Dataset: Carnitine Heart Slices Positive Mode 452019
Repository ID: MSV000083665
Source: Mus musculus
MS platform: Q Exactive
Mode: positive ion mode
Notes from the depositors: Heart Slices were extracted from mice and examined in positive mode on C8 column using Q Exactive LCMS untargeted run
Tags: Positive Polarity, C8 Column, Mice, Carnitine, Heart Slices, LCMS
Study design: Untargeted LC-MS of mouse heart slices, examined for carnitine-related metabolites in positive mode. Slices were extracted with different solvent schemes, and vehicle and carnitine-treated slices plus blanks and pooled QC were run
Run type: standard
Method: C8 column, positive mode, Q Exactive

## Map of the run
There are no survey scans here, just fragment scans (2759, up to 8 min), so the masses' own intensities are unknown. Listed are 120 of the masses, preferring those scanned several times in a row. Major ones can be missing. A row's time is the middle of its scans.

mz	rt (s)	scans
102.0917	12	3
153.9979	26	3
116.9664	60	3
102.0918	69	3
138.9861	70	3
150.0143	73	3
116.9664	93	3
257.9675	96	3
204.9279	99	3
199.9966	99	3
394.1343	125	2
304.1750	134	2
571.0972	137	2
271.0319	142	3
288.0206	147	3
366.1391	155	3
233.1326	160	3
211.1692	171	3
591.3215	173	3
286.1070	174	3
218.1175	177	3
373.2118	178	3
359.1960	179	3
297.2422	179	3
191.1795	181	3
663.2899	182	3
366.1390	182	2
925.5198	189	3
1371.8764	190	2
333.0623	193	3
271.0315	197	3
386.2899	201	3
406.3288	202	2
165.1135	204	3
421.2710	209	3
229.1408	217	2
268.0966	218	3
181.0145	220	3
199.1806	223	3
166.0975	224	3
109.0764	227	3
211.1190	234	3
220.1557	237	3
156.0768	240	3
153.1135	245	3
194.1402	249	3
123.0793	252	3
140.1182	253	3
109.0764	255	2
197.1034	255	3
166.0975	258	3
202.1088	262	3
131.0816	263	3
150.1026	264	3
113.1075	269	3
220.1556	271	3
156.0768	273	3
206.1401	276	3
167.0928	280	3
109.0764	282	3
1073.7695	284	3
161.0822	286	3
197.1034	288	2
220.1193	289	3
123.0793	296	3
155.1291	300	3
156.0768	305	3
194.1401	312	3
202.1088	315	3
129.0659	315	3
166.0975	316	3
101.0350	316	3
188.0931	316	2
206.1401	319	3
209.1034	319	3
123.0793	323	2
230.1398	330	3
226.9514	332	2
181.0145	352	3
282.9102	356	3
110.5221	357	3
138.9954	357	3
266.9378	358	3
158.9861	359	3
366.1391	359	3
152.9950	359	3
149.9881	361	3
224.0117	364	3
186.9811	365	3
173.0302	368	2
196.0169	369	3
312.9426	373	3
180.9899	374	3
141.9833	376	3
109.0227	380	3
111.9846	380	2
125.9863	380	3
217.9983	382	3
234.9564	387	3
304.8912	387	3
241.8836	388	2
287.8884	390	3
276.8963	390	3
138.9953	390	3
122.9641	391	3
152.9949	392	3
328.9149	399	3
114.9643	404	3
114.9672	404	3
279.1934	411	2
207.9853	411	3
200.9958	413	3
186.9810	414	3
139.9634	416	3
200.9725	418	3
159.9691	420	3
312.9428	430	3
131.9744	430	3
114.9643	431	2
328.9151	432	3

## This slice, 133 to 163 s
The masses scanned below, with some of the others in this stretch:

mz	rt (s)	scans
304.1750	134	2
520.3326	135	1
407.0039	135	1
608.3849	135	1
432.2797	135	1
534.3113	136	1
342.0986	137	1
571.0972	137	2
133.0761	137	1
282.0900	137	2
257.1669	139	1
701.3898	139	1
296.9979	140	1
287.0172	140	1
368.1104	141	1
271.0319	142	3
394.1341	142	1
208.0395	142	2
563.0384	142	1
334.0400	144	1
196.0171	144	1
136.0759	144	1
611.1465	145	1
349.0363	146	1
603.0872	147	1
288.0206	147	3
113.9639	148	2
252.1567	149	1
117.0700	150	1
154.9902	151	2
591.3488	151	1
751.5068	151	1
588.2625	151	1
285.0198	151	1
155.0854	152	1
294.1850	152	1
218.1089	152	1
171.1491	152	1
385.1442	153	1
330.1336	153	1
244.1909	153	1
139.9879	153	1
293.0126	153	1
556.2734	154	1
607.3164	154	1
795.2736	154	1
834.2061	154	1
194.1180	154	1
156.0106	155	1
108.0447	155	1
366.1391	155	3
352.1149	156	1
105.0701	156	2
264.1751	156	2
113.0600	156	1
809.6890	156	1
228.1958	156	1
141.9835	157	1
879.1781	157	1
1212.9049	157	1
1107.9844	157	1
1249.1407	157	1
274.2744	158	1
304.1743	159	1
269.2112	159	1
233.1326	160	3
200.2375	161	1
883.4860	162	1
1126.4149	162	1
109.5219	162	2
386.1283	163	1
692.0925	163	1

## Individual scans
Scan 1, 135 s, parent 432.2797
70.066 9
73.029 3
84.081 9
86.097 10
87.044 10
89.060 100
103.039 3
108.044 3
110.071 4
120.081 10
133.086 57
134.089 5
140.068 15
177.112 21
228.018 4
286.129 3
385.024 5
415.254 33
[M+NH4]+ of C18H38O10, probably Nonaethylene glycol, OCCOCCOCCOCCOCCOCCOCCOCCOCCO. Likely class: Organooxygen compounds.
Peak formulas, by exact mass: 87.044 C4H7O2+; 89.060 C4H9O2+ (*CCOCCO); 133.086 C6H13O3+ (*CCOCCOCCO); 177.112 C8H17O4+ (*CCOCCOCCOCCO); 415.254 C18H39O10+ (NH3 lost)
Ranked candidates for C18H38O10 [M+NH4]+: Nonaethylene glycol, OCCOCCOCCOCCOCCOCCOCCOCCOCCO: 73%; not listed: 27%

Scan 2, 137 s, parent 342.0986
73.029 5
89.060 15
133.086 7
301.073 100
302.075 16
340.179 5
Small ions: 133.086 C6H13O3+, 89.060 C4H9O2+.

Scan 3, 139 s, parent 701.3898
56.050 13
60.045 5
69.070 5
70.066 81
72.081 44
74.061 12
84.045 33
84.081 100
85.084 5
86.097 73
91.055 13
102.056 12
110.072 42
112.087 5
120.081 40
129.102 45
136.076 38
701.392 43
Small ions: 136.076 C8H10NO+, 129.102 C6H13N2O+, 120.081 C8H10N+, 110.072 C5H8N3+, 86.097 C5H12N+, 84.045 C4H6NO+. Commonly read as 136.076 (tyrosine immonium), 120.081 (phenylalanine immonium), 110.072 (histidine immonium), though other structures fit.

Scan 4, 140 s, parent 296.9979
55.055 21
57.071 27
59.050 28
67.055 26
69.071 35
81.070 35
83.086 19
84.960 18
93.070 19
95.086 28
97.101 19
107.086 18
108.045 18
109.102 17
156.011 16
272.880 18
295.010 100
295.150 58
Small ions: 95.086 C7H11+, 83.086 C6H11+.

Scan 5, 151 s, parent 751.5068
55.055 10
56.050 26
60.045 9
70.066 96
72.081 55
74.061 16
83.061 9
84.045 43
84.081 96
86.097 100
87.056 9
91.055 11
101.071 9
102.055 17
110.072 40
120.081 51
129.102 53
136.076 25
Small ions: 136.076 C8H10NO+, 129.102 C6H13N2O+, 120.081 C8H10N+, 110.072 C5H8N3+, 102.055 C4H8NO2+, 101.071 C4H9N2O+, 91.055 C7H7+, 87.056 C3H7N2O+, 86.097 C5H12N+, 84.081 C5H10N+, 84.045 C4H6NO+, 83.061 C4H7N2+. Commonly read as 136.076 (tyrosine immonium), 120.081 (phenylalanine immonium), 110.072 (histidine immonium), though other structures fit.

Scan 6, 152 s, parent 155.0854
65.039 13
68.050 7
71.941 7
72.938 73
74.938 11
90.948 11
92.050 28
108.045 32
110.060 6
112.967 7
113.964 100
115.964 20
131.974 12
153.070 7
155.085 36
Ion formula C12H11+; adduct and structure open. May be an in-source fragment. Some main peaks are unassigned, so the spectrum may be mixed.

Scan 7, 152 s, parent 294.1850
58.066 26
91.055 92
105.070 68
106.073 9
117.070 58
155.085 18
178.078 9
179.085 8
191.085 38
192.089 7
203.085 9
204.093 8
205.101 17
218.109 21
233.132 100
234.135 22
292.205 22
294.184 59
[M+H]+ of C20H23NO, probably Amitriptylinoxide, C[N+](C)([O-])CCC=C1c2ccccc2CCc2ccccc21. Likely class: Dibenzocycloheptenes.
Peak formulas, by exact mass: 58.066 C3H8N+ dimethyliminium; 91.055 C7H7+ benzyl/tropylium; 105.070 C8H9+; 117.070 C9H9+; 155.085 C12H11+; 179.085 C14H11+; 191.085 C15H11+; 205.101 C16H13+ (*C=C1c2ccccc2CCc2ccccc21); 218.109 C17H14+•; 233.132 C18H17+ (*CCC=C1c2ccccc2CCc2ccccc21); 294.184 C20H24NO+ precursor
Ranked candidates for C20H23NO [M+H]+: Amitriptylinoxide, C[N+](C)([O-])CCC=C1c2ccccc2CCc2ccccc21: 82%; not listed: 18%

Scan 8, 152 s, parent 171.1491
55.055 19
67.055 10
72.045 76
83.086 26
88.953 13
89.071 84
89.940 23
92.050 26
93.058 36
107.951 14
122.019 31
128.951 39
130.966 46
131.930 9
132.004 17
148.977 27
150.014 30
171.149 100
Likely formula C9H18N2O ([M+H]+, ion C9H19N2O+).
Peak formulas, by exact mass: 55.055 C4H7+; 67.055 C5H7+; 72.045 C3H6NO+ (C6H13N lost); 83.086 C6H11+ (C3H8N2O lost); 89.071 C3H9N2O+ (C6H10 lost); 92.050 C6H6N+; 93.058 C6H7N+•; 171.149 C9H19N2O+ precursor

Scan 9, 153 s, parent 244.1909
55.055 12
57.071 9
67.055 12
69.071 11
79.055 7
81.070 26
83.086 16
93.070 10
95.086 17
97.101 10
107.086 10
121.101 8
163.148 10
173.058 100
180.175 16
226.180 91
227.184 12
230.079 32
Ion formula C13H26NO3+; adduct and structure open.
Peak formulas, by exact mass: 55.055 C4H7+; 57.071 C4H9+; 67.055 C5H7+; 69.071 C5H9+; 79.055 C6H7+; 81.070 C6H9+; 83.086 C6H11+; 93.070 C7H9+; 95.086 C7H11+; 97.101 C7H13+; 107.086 C8H11+; 121.101 C9H13+; 163.148 C12H19+; 180.175 C12H22N+ (CH2O2 + H2O lost); 226.180 C13H24NO2+ (H2O lost)

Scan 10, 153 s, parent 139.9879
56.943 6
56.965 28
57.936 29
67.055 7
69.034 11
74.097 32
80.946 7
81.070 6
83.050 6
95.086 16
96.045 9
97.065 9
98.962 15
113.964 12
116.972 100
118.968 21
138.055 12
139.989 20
Likely inorganic or metal-containing ion. This scan alone may not settle the call.

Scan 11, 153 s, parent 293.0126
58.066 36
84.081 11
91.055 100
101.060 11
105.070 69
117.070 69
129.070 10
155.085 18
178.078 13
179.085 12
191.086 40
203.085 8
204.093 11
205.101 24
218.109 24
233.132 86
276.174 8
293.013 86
[M+Na]+ of C9H10N4O2S2, probably sulfamethizole, Cc1nnc(NS(=O)(=O)c2ccc(N)cc2)s1. Likely class: Benzene and substituted derivatives. This ion alone may not settle the call.
Peak formulas, by exact mass: 58.066 C3H8N+; 91.055 C7H7+; 101.060 C5H9O2+; 293.013 C9H10N4NaO2S2+ precursor

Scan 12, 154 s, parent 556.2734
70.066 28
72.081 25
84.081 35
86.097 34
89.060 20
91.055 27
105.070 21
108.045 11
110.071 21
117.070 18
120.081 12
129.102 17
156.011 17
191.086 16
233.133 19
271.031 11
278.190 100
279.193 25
Small ions: 129.102 C6H13N2O+, 120.081 C8H10N+, 117.070 C9H9+, 110.071 C5H8N3+, 108.045 C6H6NO+, 105.070 C8H9+, 91.055 C7H7+, 89.060 C4H9O2+, 86.097 C5H12N+, 84.081 C5H10N+. Commonly read as 110.071 (histidine immonium), 91.055 (benzyl or tropylium), 89.060 (polyethylene glycol unit), though other structures fit.

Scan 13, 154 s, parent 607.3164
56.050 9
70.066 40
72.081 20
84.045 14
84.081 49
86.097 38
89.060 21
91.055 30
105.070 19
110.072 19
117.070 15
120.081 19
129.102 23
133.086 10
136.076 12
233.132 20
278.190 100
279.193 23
Small ions: 136.076 C8H10NO+, 133.086 C6H13O3+, 129.102 C6H13N2O+, 120.081 C8H10N+, 117.070 C9H9+, 110.072 C5H8N3+, 105.070 C8H9+, 91.055 C7H7+, 89.060 C4H9O2+, 86.097 C5H12N+, 84.081 C5H10N+, 84.045 C4H6NO+. Commonly read as 120.081 (phenylalanine immonium), 110.072 (histidine immonium), 91.055 (benzyl or tropylium), though other structures fit.

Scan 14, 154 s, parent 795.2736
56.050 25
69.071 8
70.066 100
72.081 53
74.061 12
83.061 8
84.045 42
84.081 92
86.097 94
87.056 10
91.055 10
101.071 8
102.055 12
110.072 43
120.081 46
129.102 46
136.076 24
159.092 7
Small ions: 159.092 C10H11N2+, 136.076 C8H10NO+, 129.102 C6H13N2O+, 120.081 C8H10N+, 110.072 C5H8N3+, 102.055 C4H8NO2+, 101.071 C4H9N2O+, 91.055 C7H7+, 87.056 C3H7N2O+, 86.097 C5H12N+, 84.081 C5H10N+, 84.045 C4H6NO+. Commonly read as 136.076 (tyrosine immonium), 120.081 (phenylalanine immonium), 110.072 (histidine immonium), though other structures fit.

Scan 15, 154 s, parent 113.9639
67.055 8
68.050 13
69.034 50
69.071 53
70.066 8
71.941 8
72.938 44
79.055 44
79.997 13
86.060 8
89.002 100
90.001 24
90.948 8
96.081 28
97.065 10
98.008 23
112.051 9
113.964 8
Unknown.

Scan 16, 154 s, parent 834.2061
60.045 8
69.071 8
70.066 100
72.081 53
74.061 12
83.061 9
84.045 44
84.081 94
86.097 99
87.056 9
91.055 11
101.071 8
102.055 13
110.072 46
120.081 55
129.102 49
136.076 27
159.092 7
Small ions: 159.092 C10H11N2+, 136.076 C8H10NO+, 129.102 C6H13N2O+, 120.081 C8H10N+, 110.072 C5H8N3+, 102.055 C4H8NO2+, 101.071 C4H9N2O+, 91.055 C7H7+, 86.097 C5H12N+, 84.081 C5H10N+, 84.045 C4H6NO+. Commonly read as 136.076 (tyrosine immonium), 120.081 (phenylalanine immonium), 110.072 (histidine immonium), though other structures fit.

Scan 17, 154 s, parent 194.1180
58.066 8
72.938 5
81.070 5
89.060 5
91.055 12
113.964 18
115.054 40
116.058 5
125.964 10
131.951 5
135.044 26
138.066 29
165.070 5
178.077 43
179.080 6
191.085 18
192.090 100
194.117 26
Ion formula probably C11H16NO2+.

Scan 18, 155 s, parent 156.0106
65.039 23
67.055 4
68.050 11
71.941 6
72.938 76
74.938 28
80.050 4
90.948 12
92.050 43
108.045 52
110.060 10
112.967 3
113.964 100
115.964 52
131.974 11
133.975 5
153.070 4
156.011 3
Likely formula C6H5NO2S ([M+H]+, ion C6H6NO2S+).
Peak formulas, by exact mass: 65.039 C5H5+ (CHNO2S lost); 68.050 C4H6N+ (C2O2S lost); 80.050 C5H6N+ (CO2S lost); 92.050 C6H6N+ (O2S lost); 108.045 C6H6NO+ (OS lost); 113.964 C3NO2S+ (C3H6 lost); 156.011 C6H6NO2S+ precursor

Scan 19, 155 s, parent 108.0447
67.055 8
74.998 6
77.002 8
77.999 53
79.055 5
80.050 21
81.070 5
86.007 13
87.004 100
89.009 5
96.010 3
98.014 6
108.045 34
Ion formula probably C6H6NO+. May be an in-source fragment. Some main peaks are unassigned, so the spectrum may be mixed.

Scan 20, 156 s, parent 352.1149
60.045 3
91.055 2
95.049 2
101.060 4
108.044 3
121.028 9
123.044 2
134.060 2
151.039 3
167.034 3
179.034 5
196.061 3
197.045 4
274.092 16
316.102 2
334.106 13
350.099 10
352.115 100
Ion formula C18H19NNaO5+; adduct and structure open. This ion alone may not settle the call.

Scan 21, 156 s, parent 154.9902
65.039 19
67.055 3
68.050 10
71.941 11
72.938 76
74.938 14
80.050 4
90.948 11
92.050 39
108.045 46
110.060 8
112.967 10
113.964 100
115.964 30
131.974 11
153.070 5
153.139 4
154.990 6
Reads as iron adduct ion (FeC4H7N2O+). This scan alone may not settle the call.

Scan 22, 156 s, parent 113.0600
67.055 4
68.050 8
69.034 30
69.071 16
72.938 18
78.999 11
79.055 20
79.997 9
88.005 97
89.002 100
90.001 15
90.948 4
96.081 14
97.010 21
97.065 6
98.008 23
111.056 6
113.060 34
Ion formula probably C6H9O2+. May be an in-source fragment. Some main peaks are unassigned, so the spectrum may be mixed.

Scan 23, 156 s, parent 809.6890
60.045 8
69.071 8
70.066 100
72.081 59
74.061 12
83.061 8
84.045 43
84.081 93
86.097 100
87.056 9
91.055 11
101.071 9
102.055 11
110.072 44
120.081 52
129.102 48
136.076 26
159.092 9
Small ions: 159.092 C10H11N2+, 136.076 C8H10NO+, 129.102 C6H13N2O+, 120.081 C8H10N+, 110.072 C5H8N3+, 102.055 C4H8NO2+, 101.071 C4H9N2O+, 91.055 C7H7+, 87.056 C3H7N2O+, 86.097 C5H12N+, 84.081 C5H10N+, 84.045 C4H6NO+. Commonly read as 136.076 (tyrosine immonium), 120.081 (phenylalanine immonium), 110.072 (histidine immonium), though other structures fit.

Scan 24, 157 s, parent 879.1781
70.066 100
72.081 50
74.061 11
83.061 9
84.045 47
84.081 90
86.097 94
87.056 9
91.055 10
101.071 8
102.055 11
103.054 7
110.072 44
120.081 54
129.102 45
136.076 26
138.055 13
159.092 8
Small ions: 159.092 C10H11N2+, 138.055 C7H8NO2+, 136.076 C8H10NO+, 129.102 C6H13N2O+, 120.081 C8H10N+, 110.072 C5H8N3+, 103.054 C8H7+, 102.055 C4H8NO2+, 101.071 C4H9N2O+, 91.055 C7H7+, 87.056 C3H7N2O+, 86.097 C5H12N+, 84.081 C5H10N+, 84.045 C4H6NO+. Commonly read as 136.076 (tyrosine immonium), 120.081 (phenylalanine immonium), 110.072 (histidine immonium), though other structures fit.

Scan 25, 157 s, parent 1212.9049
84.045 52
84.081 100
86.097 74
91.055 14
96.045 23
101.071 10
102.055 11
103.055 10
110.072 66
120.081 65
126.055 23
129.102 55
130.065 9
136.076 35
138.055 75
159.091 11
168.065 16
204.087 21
Small ions: 168.065 C8H10NO3+, 159.091 C10H11N2+, 138.055 C7H8NO2+, 136.076 C8H10NO+, 130.065 C9H8N+, 129.102 C6H13N2O+, 126.055 C6H8NO2+, 120.081 C8H10N+, 110.072 C5H8N3+, 103.055 C8H7+, 102.055 C4H8NO2+, 101.071 C4H9N2O+, 96.045 C5H6NO+, 91.055 C7H7+, 86.097 C5H12N+. Commonly read as 136.076 (tyrosine immonium), 120.081 (phenylalanine immonium), 110.072 (histidine immonium), though other structures fit.

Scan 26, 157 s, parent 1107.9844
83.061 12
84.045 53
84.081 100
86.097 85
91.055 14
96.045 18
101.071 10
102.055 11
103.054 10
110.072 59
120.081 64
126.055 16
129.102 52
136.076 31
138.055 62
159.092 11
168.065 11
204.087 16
Small ions: 168.065 C8H10NO3+, 159.092 C10H11N2+, 138.055 C7H8NO2+, 136.076 C8H10NO+, 129.102 C6H13N2O+, 126.055 C6H8NO2+, 120.081 C8H10N+, 110.072 C5H8N3+, 103.054 C8H7+, 102.055 C4H8NO2+, 101.071 C4H9N2O+, 96.045 C5H6NO+, 91.055 C7H7+, 86.097 C5H12N+, 84.081 C5H10N+, 84.045 C4H6NO+, 83.061 C4H7N2+. Commonly read as 136.076 (tyrosine immonium), 120.081 (phenylalanine immonium), 110.072 (histidine immonium), though other structures fit.

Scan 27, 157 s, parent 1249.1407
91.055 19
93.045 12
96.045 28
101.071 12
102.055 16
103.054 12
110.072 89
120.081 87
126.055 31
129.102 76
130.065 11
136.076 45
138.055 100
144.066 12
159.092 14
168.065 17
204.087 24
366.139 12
Small ions: 168.065 C8H10NO3+, 159.092 C10H11N2+, 144.066 C6H10NO3+, 138.055 C7H8NO2+, 136.076 C8H10NO+, 130.065 C9H8N+, 129.102 C6H13N2O+, 126.055 C6H8NO2+, 120.081 C8H10N+, 110.072 C5H8N3+, 103.054 C8H7+, 102.055 C4H8NO2+, 101.071 C4H9N2O+, 96.045 C5H6NO+, 93.045 C5H5N2+, 91.055 C7H7+. Commonly read as 136.076 (tyrosine immonium), 120.081 (phenylalanine immonium), 110.072 (histidine immonium), though other structures fit.

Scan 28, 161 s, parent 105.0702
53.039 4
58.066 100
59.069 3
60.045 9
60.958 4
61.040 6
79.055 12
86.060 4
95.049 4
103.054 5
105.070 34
Ion formula probably C8H9+. Some main peaks are unassigned, so the spectrum may be mixed.

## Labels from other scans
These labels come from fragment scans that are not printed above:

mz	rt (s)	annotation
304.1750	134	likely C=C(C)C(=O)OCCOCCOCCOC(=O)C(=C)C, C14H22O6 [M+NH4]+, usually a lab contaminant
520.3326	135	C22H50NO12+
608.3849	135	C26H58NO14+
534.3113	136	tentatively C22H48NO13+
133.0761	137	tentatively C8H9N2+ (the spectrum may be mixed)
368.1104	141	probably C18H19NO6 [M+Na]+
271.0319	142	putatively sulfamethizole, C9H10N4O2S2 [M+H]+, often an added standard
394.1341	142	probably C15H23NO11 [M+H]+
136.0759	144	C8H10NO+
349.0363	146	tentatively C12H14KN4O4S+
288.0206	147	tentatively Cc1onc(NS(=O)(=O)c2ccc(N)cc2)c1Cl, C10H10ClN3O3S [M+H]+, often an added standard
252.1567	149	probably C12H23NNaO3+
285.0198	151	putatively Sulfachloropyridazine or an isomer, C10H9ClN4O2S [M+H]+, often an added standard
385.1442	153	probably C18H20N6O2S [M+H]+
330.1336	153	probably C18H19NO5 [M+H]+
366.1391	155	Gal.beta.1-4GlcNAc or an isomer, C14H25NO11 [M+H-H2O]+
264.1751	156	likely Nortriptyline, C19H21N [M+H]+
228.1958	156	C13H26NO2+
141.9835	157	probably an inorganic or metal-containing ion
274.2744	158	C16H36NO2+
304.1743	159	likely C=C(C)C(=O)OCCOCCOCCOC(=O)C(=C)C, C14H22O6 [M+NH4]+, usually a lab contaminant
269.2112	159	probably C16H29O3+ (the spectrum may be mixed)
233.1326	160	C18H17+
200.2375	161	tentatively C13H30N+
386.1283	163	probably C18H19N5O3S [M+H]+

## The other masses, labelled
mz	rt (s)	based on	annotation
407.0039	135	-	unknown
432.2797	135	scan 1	likely Nonaethylene glycol, C18H38O10 [M+NH4]+, usually a lab contaminant
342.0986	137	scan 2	unknown
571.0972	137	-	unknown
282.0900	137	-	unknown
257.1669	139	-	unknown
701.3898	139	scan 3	unknown
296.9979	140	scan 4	unknown
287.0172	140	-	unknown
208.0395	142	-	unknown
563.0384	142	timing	probably [2M+Na]+ of the molecule that gives 271.0319 (putatively sulfamethizole), often an added standard
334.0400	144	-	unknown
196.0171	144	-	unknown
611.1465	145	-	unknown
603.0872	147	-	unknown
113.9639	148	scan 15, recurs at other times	unknown (perhaps background, or a peak's tail)
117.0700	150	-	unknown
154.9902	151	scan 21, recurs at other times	probably an iron adduct ion (perhaps background, or a peak's tail)
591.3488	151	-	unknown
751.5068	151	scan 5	unknown
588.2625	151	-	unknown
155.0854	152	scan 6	probably C12H11+ (the spectrum may be mixed)
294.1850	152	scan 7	likely Amitriptylinoxide, C20H23NO [M+H]+
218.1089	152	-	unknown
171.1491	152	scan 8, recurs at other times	probably C9H18N2O [M+H]+ (perhaps background, or a peak's tail)
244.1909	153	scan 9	C13H26NO3+
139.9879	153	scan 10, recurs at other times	probably an inorganic or metal-containing ion (perhaps background, or a peak's tail)
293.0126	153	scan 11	likely sulfamethizole, C9H10N4O2S2 [M+Na]+, often an added standard
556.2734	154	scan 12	unknown
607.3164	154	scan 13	unknown
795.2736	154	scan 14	unknown
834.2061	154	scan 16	unknown
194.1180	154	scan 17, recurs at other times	tentatively C11H16NO2+ (perhaps background, or a peak's tail)
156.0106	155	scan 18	probably C6H5NO2S [M+H]+
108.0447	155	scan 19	tentatively C6H6NO+ (the spectrum may be mixed)
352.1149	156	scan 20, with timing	probably [M+Na]+ of the molecule that gives 330.1336 (C18H19NO5)
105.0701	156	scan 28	tentatively C8H9+ (the spectrum may be mixed)
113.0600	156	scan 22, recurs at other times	tentatively C6H9O2+ (the spectrum may be mixed) (perhaps background, or a peak's tail)
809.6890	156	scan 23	unknown
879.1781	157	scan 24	unknown
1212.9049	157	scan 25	unknown
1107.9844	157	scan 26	unknown
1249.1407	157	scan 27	unknown
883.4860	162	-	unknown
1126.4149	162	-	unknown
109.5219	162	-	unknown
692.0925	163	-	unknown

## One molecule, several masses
- At 142 s, 2 masses probably come from one molecule, putatively sulfamethizole (C9H10N4O2S2), often an added standard: 271.0319 [M+H]+ and 563.0384 [2M+Na]+.
- At 153 s, 2 masses probably come from one molecule, C18H19NO5: 330.1336 [M+H]+ and 352.1149 [M+Na]+.